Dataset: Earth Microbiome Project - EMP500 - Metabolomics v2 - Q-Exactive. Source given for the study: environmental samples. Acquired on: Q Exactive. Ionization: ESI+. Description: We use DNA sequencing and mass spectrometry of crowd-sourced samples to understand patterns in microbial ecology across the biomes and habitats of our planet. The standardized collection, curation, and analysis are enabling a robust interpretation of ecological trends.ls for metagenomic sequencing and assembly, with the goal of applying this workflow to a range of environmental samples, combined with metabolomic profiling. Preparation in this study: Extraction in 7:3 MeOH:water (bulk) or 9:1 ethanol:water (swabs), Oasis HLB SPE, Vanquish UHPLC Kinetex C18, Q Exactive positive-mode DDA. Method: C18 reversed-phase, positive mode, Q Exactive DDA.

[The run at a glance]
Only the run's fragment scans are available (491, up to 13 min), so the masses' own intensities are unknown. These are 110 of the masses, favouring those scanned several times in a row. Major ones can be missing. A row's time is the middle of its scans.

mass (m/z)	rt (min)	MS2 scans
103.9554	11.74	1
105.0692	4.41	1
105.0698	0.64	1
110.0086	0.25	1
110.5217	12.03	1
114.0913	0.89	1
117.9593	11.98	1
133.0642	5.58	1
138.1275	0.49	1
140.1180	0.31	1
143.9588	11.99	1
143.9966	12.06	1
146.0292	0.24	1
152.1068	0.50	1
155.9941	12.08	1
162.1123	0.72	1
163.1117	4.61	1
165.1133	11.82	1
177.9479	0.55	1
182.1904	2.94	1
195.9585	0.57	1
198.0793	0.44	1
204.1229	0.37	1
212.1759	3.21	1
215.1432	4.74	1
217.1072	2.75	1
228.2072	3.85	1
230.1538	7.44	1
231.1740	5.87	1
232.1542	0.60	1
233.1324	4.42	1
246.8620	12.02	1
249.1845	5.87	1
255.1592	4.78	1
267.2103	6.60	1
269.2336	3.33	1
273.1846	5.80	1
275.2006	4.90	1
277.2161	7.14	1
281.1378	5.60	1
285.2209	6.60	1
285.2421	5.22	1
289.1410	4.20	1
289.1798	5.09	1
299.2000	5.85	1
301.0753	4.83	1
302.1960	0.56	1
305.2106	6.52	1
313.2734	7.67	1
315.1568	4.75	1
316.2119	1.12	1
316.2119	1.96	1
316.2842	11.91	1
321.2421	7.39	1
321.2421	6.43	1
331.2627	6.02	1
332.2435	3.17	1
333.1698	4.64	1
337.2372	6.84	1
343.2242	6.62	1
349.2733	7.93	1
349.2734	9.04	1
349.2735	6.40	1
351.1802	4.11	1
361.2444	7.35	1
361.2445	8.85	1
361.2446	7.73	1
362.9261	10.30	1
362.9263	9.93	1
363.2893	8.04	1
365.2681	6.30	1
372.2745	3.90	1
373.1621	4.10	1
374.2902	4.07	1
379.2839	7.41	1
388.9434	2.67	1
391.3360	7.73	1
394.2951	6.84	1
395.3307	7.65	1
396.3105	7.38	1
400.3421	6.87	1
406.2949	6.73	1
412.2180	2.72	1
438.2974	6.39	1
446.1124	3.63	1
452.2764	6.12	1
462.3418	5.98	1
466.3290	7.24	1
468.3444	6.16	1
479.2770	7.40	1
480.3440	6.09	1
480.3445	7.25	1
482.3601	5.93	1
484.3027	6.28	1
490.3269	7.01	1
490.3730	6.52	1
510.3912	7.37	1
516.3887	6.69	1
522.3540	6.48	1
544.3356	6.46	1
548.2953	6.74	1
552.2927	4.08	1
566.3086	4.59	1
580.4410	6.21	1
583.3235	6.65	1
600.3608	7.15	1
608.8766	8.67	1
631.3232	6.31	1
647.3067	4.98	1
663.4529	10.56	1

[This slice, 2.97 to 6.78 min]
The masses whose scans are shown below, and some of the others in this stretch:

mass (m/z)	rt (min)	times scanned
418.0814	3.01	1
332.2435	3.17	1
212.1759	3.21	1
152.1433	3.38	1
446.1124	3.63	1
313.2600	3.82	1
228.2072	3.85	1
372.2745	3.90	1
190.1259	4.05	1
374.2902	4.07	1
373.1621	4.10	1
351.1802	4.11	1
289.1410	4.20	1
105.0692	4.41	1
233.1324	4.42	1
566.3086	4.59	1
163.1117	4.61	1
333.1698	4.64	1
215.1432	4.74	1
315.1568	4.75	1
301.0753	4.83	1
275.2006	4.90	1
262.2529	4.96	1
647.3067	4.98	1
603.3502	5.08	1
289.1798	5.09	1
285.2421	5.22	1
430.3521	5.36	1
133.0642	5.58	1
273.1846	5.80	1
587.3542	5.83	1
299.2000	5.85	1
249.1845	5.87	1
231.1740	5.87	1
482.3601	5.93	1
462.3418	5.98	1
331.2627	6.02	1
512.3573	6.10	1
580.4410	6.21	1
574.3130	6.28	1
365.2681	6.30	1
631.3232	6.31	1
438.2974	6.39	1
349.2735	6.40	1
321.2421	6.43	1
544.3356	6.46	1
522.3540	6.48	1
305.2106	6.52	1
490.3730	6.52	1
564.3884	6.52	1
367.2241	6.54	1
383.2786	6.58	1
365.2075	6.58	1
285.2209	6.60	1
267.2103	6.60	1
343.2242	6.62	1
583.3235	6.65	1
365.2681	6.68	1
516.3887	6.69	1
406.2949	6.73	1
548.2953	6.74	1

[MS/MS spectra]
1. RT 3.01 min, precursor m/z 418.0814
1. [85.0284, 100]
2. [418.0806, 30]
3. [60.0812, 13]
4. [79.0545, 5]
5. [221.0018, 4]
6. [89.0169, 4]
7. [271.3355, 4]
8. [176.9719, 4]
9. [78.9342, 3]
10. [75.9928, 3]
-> Low-mass fragments fit 85.0284 C4H5O2+, 79.0545 C6H7+, 60.0812 C3H10N+. No confident formula. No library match.

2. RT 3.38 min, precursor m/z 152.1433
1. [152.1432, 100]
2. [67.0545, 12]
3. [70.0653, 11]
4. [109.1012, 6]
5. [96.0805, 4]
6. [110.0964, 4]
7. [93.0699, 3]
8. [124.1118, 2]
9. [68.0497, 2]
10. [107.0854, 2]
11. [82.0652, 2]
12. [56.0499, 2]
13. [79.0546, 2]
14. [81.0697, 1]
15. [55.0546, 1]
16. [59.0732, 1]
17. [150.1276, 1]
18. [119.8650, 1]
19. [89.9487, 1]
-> Ion formula C10H18N+; adduct and structure open. Confidence 0.99.
Assigned peaks:
  55.0546 C4H7+
  56.0499 C3H6N+
  67.0545 C5H7+
  68.0497 C4H6N+
  70.0653 C4H8N+
  79.0546 C6H7+
  81.0697 C6H9+
  82.0652 C5H8N+
  93.0699 C7H9+
  96.0805 C6H10N+
  107.0854 C8H11+
  109.1012 C8H13+
  110.0964 C7H12N+
  124.1118 C8H14N+
  152.1432 C10H18N+ precursor

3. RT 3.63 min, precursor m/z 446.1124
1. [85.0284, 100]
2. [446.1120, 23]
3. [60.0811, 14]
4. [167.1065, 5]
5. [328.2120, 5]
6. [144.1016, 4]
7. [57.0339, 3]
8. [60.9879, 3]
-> Low-mass fragments fit 85.0284 C4H5O2+, 60.0811 C3H10N+. Formula candidates: C14H24NO15+ 0.15. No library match.

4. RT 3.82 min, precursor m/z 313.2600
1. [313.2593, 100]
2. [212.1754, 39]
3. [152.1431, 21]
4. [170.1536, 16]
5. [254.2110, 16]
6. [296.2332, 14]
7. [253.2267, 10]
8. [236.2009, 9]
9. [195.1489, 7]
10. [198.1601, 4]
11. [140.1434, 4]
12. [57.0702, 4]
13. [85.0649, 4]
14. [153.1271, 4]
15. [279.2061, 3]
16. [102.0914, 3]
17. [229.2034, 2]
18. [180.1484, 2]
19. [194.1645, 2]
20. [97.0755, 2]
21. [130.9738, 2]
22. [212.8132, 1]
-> Ion C16H33N4O2+, likely [M+H]+ of C16H32N4O2; structure open. Confidence 0.95.
Assigned peaks:
  57.0702 C4H9+
  85.0649 C5H9O+
  97.0755 C5H9N2+
  102.0914 C5H12NO+
  140.1434 C9H18N+
  152.1431 C10H18N+
  153.1271 C10H17O+
  170.1536 C10H20NO+
  194.1645 C11H20N3+
  195.1489 C11H19N2O+
  198.1601 C10H20N3O+
  212.1754 C11H22N3O+
  236.2009 C15H26NO+
  253.2267 C15H29N2O+
  254.2110 C15H28NO2+
  296.2332 C16H30N3O2+
  313.2593 C16H33N4O2+ precursor

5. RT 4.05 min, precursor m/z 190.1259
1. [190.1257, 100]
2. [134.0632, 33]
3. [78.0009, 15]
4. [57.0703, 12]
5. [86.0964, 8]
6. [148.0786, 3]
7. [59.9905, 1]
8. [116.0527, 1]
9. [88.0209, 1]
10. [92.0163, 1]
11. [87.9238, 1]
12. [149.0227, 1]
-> Ion C9H20NOS+, likely [M+H]+ of C9H19NOS; structure open. Confidence 0.87.
Assigned peaks:
  57.0703 C4H9+
  59.9905 CH2NS+
  78.0009 CH4NOS+
  86.0964 C5H12N+
  134.0632 C5H12NOS+
  148.0786 C6H14NOS+
  190.1257 C9H20NOS+ precursor

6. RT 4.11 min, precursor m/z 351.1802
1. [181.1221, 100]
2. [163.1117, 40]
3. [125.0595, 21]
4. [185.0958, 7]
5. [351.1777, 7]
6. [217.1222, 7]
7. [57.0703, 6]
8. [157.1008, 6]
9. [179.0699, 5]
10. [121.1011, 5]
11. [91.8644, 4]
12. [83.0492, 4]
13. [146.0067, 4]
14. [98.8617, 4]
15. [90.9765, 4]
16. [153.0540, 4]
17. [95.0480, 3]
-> Ion formula probably C19H27O6+. Confidence 0.82.
Chance of each structure for C19H26O6 [M+H]+:
  CC(=CC=C(O)C(=O)O)C(=O)CCC1C(=O)CCC2(C)C(O)CCC12: 0.24
  not listed: 0.76
Assigned peaks:
  57.0703 C4H9+
  121.1011 C9H13+
  125.0595 C7H9O2+
  157.1008 C12H13+
  163.1117 C11H15O+
  179.0699 C10H11O3+
  181.1221 C11H17O2+
  185.0958 C13H13O+
  217.1222 C14H17O2+
  351.1777 C19H27O6+ precursor

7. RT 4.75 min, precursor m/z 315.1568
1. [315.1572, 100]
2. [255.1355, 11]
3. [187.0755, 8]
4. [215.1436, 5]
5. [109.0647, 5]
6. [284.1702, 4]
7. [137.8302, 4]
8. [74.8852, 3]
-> Ion formula C17H24NaO4+; adduct and structure open. Confidence 0.90.
Chance of each structure for C17H24O4 [M+Na]+:
  isotrichodermin, CC(=O)OC1CC2(C)C3(C)CCC(C)=CC3OC1C21CO1: 0.18
  CC(=O)OC1CC2C(C)CCC3C(C)C(=O)OC23C=C1C: 0.04
  not listed: 0.78
Assigned peaks:
  109.0647 C7H9O+
  187.0755 C12H11O2+
  215.1436 C15H19O+
  255.1355 C15H20NaO2+
  315.1572 C17H24NaO4+ precursor

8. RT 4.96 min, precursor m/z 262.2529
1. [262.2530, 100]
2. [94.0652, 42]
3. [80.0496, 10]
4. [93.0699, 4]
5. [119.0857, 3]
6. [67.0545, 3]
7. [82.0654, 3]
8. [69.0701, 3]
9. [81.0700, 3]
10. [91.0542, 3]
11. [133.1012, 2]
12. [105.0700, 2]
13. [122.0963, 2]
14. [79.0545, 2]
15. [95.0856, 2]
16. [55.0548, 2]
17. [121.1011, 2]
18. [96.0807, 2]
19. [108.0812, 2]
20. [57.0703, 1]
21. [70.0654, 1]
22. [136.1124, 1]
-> Ion formula C18H32N+; adduct and structure open. Confidence 1.00.
Assigned peaks:
  55.0548 C4H7+
  67.0545 C5H7+
  69.0701 C5H9+
  79.0545 C6H7+
  80.0496 C5H6N+
  81.0700 C6H9+
  82.0654 C5H8N+
  91.0542 C7H7+
  93.0699 C7H9+
  94.0652 C6H8N+
  95.0856 C7H11+
  105.0700 C8H9+
  119.0857 C9H11+
  122.0963 C8H12N+
  133.1012 C10H13+
  262.2530 C18H32N+ precursor

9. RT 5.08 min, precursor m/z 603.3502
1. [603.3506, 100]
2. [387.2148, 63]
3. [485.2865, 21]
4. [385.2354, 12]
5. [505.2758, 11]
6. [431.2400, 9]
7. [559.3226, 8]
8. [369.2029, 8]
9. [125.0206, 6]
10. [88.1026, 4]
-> Ion formula probably C32H52NaO9+. Confidence 0.77.
Assigned peaks:
  125.0206 C4H6NaO3+
  369.2029 C21H30NaO4+
  385.2354 C22H34NaO4+
  387.2148 C21H32NaO5+
  431.2400 C23H36NaO6+
  485.2865 C27H42NaO6+
  505.2758 C26H42NaO8+
  559.3226 C30H48NaO8+
  603.3506 C32H52NaO9+ precursor

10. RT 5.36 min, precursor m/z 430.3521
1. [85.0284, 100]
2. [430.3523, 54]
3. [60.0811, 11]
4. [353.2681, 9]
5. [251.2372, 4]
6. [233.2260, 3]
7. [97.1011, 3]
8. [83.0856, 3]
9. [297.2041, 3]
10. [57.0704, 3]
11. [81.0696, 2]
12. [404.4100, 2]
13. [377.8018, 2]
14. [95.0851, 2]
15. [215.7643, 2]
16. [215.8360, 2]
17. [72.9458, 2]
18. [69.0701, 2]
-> Fragments are those of a acylcarnitine. Mass fits CAR 17:0;O, C24H47NO5, as [M+H]+. Only the carbons, unsaturation and extra oxygens of the chain are known.
Assigned peaks:
  60.0811 C3H10N+
  85.0284 C4H5O2+
  251.2372 C17H31O+
  353.2681 C21H37O4+
  430.3523 C24H48NO5+ precursor

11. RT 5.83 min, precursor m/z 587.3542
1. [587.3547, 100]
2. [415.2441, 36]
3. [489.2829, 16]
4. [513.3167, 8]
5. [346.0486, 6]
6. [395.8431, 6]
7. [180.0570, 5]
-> Ion formula probably C32H52NaO8+. Confidence 0.72.
Assigned peaks:
  180.0570 C13H8O+•
  415.2441 C23H36NaO5+
  513.3167 C29H46NaO6+
  587.3547 C32H52NaO8+ precursor

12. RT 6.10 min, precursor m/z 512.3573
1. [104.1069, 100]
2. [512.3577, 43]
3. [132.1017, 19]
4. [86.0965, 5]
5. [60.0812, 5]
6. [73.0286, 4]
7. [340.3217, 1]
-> [M+H]+ of C28H49NO7; probably LDGCC 18:3, CCC=CCC=CCC=CCCCCCCCC(=O)OCC(O)COC(OCC[N+](C)(C)C)C(=O)[O-] or a near isomer. This scan alone may not settle the call. Confidence 0.75.
Chance of each structure for C28H49NO7 [M+H]+:
  LDGCC 18:3, CCC=CCC=CCC=CCCCCCCCC(=O)OCC(O)COC(OCC[N+](C)(C)C)C(=O)[O-]: 0.33
  not listed: 0.67
Assigned peaks:
  60.0812 C3H10N+
  86.0965 C5H12N+
  104.1069 C5H14NO+
  132.1017 C6H14NO2+
  512.3577 C28H50NO7+ precursor

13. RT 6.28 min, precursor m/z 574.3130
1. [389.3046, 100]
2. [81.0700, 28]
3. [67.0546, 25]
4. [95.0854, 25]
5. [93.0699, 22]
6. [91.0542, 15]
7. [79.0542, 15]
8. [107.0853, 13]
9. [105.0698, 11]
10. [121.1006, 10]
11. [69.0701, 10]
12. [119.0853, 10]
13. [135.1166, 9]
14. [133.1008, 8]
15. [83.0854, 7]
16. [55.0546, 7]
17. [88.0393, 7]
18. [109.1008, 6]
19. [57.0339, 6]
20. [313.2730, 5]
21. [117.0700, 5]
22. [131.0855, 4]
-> Ion formula C28H49NO9P+; adduct and structure open. Confidence 0.99. Class: Glycerophospholipids.
Assigned peaks:
  55.0546 C4H7+
  57.0339 C3H5O+
  67.0546 C5H7+
  69.0701 C5H9+
  79.0542 C6H7+
  81.0700 C6H9+
  83.0854 C6H11+
  88.0393 C3H6NO2+
  91.0542 C7H7+
  93.0699 C7H9+
  95.0854 C7H11+
  105.0698 C8H9+
  107.0853 C8H11+
  109.1008 C8H13+
  117.0700 C9H9+
  119.0853 C9H11+
  121.1006 C9H13+
  131.0855 C10H11+
  133.1008 C10H13+
  135.1166 C10H15+
  313.2730 C19H37O3+
  389.3046 C25H41O3+

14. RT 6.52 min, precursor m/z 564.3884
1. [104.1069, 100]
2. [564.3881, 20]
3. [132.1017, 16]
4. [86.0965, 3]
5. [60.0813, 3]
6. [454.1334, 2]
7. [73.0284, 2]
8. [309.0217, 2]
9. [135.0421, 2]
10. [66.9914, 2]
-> Low-mass fragments fit 132.1017 C6H14NO2+, 104.1069 C5H14NO+. No confident formula. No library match.

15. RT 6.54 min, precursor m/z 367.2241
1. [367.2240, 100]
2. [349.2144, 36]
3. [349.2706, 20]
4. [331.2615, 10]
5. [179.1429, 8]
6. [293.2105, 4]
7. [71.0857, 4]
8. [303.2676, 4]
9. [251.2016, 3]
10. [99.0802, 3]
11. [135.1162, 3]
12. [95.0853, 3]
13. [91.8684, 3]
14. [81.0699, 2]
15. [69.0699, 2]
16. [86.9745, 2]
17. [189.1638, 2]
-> Ion formula probably C22H32NaO3+. This scan alone may not settle the call. Confidence 0.69.
Assigned peaks:
  69.0699 C5H9+
  71.0857 C5H11+
  81.0699 C6H9+
  95.0853 C7H11+
  99.0802 C6H11O+
  135.1162 C10H15+
  179.1429 C12H19O+
  189.1638 C14H21+
  293.2105 C18H29O3+
  349.2144 C22H30NaO2+
  367.2240 C22H32NaO3+ precursor

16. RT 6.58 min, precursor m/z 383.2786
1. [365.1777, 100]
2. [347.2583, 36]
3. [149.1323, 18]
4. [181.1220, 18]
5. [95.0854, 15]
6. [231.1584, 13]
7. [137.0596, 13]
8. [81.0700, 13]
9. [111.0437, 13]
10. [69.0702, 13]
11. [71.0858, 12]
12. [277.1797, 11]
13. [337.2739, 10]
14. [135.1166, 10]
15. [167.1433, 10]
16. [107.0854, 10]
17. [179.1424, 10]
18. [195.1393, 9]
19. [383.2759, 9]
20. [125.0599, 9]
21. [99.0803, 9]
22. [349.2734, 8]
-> Ion formula probably C22H39O5+. Confidence 0.53.
Assigned peaks:
  69.0702 C5H9+
  71.0858 C5H11+
  81.0700 C6H9+
  95.0854 C7H11+
  99.0803 C6H11O+
  107.0854 C8H11+
  111.0437 C6H7O2+
  125.0599 C7H9O2+
  135.1166 C10H15+
  137.0596 C8H9O2+
  149.1323 C11H17+
  167.1433 C11H19O+
  179.1424 C12H19O+
  181.1220 C11H17O2+
  231.1584 C12H23O4+
  337.2739 C21H37O3+
  347.2583 C22H35O3+
  383.2759 C22H39O5+ precursor

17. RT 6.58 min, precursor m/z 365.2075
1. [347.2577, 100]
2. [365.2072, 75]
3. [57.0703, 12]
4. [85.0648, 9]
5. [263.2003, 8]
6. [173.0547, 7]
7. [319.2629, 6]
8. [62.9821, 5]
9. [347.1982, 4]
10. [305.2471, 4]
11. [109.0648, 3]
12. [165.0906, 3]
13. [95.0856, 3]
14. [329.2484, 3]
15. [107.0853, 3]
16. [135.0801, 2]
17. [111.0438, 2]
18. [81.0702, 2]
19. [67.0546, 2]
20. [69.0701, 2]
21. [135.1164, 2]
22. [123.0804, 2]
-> Low-mass fragments fit 85.0648 C5H9O+, 57.0703 C4H9+. No confident formula. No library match.

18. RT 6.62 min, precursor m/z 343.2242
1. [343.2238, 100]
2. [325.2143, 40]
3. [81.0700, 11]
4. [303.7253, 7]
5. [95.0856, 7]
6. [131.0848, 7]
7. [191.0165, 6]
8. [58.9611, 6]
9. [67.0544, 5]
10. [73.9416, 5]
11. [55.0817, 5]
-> Ion C20H32NaO3+, likely [M+Na]+ of C20H32O3; structure open. Confidence 0.94.
Assigned peaks:
  67.0544 C5H7+
  81.0700 C6H9+
  95.0856 C7H11+
  131.0848 C10H11+
  325.2143 C20H30NaO2+
  343.2238 C20H32NaO3+ precursor

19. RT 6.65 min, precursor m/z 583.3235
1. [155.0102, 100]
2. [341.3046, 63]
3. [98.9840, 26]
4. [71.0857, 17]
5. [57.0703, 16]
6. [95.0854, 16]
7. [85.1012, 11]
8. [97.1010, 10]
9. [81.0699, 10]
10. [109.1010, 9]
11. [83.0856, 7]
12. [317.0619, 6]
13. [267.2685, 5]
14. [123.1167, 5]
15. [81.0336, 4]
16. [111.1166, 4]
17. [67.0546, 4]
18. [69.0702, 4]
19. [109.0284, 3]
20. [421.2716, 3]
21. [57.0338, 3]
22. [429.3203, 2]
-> Likely the lipid LPI 18:0 (C27H53O12P, [M+H-H2O]+). Confidence 0.81.
Assigned peaks:
  57.0703 C4H9+
  71.0857 C5H11+
  81.0336 C5H5O+
  81.0699 C6H9+
  83.0856 C6H11+
  85.1012 C6H13+
  95.0854 C7H11+
  97.1010 C7H13+
  98.9840 H4O4P+
  109.1010 C8H13+
  111.1166 C8H15+
  123.1167 C9H15+
  155.0102 C3H8O5P+
  267.2685 C18H35O+
  341.3046 C21H41O3+

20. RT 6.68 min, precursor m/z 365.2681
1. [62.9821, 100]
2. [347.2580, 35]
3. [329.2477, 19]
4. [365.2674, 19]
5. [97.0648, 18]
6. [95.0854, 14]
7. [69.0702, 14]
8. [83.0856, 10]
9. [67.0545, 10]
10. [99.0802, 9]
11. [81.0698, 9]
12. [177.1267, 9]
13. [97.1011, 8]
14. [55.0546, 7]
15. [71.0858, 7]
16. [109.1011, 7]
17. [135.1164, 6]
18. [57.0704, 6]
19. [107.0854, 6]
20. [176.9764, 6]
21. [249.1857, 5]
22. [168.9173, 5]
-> Ion formula C22H37O4+; adduct and structure open. Confidence 0.94.
Assigned peaks:
  55.0546 C4H7+
  57.0704 C4H9+
  67.0545 C5H7+
  69.0702 C5H9+
  71.0858 C5H11+
  81.0698 C6H9+
  83.0856 C6H11+
  95.0854 C7H11+
  97.0648 C6H9O+
  97.1011 C7H13+
  99.0802 C6H11O+
  107.0854 C8H11+
  109.1011 C8H13+
  135.1164 C10H15+
  177.1267 C12H17O+
  249.1857 C16H25O2+
  329.2477 C22H33O2+
  347.2580 C22H35O3+
  365.2674 C22H37O4+ precursor

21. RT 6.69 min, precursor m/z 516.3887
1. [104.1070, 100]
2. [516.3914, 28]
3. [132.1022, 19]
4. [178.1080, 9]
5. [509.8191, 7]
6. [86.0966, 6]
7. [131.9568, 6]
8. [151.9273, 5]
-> Tentatively LDGCC 18:1, CCCCCCCCC=CCCCCCCCC(=O)OCC(O)COC(OCC[N+](C)(C)C)C(=O)[O-] or a related isomer (C28H53NO7, [M+H]+). Confidence 0.63.
Assigned peaks:
  86.0966 C5H12N+
  104.1070 C5H14NO+
  132.1022 C6H14NO2+
  178.1080 C7H16NO4+
  516.3914 C28H54NO7+ precursor

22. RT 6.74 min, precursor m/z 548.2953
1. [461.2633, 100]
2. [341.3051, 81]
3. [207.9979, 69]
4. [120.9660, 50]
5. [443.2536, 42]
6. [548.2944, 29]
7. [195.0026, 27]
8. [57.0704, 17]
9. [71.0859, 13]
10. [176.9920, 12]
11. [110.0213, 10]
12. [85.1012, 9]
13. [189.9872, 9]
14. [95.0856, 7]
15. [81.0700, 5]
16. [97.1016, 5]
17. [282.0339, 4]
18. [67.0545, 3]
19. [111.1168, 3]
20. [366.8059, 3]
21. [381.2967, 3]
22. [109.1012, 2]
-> Tentatively the lipid LPS 18:0 (C24H48NO9P, [M+Na]+). Confidence 0.69.
Assigned peaks:
  57.0704 C4H9+
  71.0859 C5H11+
  81.0700 C6H9+
  85.1012 C6H13+
  95.0856 C7H11+
  97.1016 C7H13+
  110.0213 C3H5NNaO2+
  176.9920 C3H7NaO5P+
  189.9872 C3H6NNaO5P+
  195.0026 C3H9NaO6P+
  207.9979 C3H8NNaO6P+
  341.3051 C21H41O3+
  443.2536 C21H41NaO6P+
  461.2633 C21H43NaO7P+
  548.2944 C24H48NNaO9P+ precursor

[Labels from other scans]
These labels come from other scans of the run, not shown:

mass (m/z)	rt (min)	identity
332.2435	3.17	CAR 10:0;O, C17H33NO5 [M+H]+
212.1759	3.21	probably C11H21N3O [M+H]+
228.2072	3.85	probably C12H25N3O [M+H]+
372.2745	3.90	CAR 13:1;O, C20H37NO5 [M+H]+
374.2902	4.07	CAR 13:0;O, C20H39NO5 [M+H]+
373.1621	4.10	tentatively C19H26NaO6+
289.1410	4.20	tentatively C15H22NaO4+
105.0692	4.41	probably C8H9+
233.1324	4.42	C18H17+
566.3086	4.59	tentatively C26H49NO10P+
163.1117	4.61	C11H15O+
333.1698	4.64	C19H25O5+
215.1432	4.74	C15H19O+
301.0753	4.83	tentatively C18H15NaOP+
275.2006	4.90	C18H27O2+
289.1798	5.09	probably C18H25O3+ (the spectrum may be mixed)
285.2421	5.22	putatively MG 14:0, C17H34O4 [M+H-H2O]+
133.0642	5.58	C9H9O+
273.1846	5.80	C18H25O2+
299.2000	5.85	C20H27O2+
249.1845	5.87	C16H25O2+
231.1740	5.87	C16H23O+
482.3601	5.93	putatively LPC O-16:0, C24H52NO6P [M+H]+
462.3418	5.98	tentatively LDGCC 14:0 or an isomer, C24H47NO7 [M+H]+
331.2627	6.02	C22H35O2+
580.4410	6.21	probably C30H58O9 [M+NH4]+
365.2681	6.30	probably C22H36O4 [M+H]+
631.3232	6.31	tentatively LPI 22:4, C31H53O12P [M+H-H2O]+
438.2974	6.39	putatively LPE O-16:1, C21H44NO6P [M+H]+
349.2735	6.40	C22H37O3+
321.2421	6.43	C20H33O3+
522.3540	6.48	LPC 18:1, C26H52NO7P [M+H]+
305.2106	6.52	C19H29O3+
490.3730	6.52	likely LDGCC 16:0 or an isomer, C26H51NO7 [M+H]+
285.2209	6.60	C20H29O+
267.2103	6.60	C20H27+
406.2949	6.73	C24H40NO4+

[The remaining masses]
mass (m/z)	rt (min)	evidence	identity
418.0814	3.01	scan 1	no label
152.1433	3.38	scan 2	C10H18N+
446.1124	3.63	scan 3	no label
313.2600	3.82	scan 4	probably C16H32N4O2 [M+H]+
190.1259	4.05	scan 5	probably C9H19NOS [M+H]+
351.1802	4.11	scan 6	tentatively C19H27O6+
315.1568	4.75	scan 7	C17H24NaO4+
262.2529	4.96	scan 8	C18H32N+
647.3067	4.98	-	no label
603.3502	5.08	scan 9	tentatively C32H52NaO9+
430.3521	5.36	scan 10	CAR 17:0;O, C24H47NO5 [M+H]+
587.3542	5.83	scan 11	tentatively C32H52NaO8+
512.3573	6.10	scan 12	likely LDGCC 18:3 or an isomer, C28H49NO7 [M+H]+
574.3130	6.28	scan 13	C28H49NO9P+
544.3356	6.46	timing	probably [M+Na]+ of the molecule that gives 522.3540 (LPC 18:1)
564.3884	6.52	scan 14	no label
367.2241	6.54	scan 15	tentatively C22H32NaO3+
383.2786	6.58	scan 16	tentatively C22H39O5+
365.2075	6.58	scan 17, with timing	probably [M+2Na-H]+ of the molecule that gives 343.2242 (C20H32O3)
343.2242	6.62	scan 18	probably C20H32O3 [M+Na]+
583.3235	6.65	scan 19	likely LPI 18:0, C27H53O12P [M+H-H2O]+
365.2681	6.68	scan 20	C22H37O4+
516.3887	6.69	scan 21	tentatively LDGCC 18:1 or an isomer, C28H53NO7 [M+H]+
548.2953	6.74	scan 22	tentatively LPS 18:0, C24H48NO9P [M+Na]+

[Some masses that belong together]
- At 6.48 min, 2 masses probably come from one molecule, LPC 18:1 (C26H52NO7P): 522.3540 [M+H]+ and 544.3356 [M+Na]+.
- At 6.62 min, 2 masses probably come from one molecule, C20H32O3: 343.2242 [M+Na]+ and 365.2075 [M+2Na-H]+.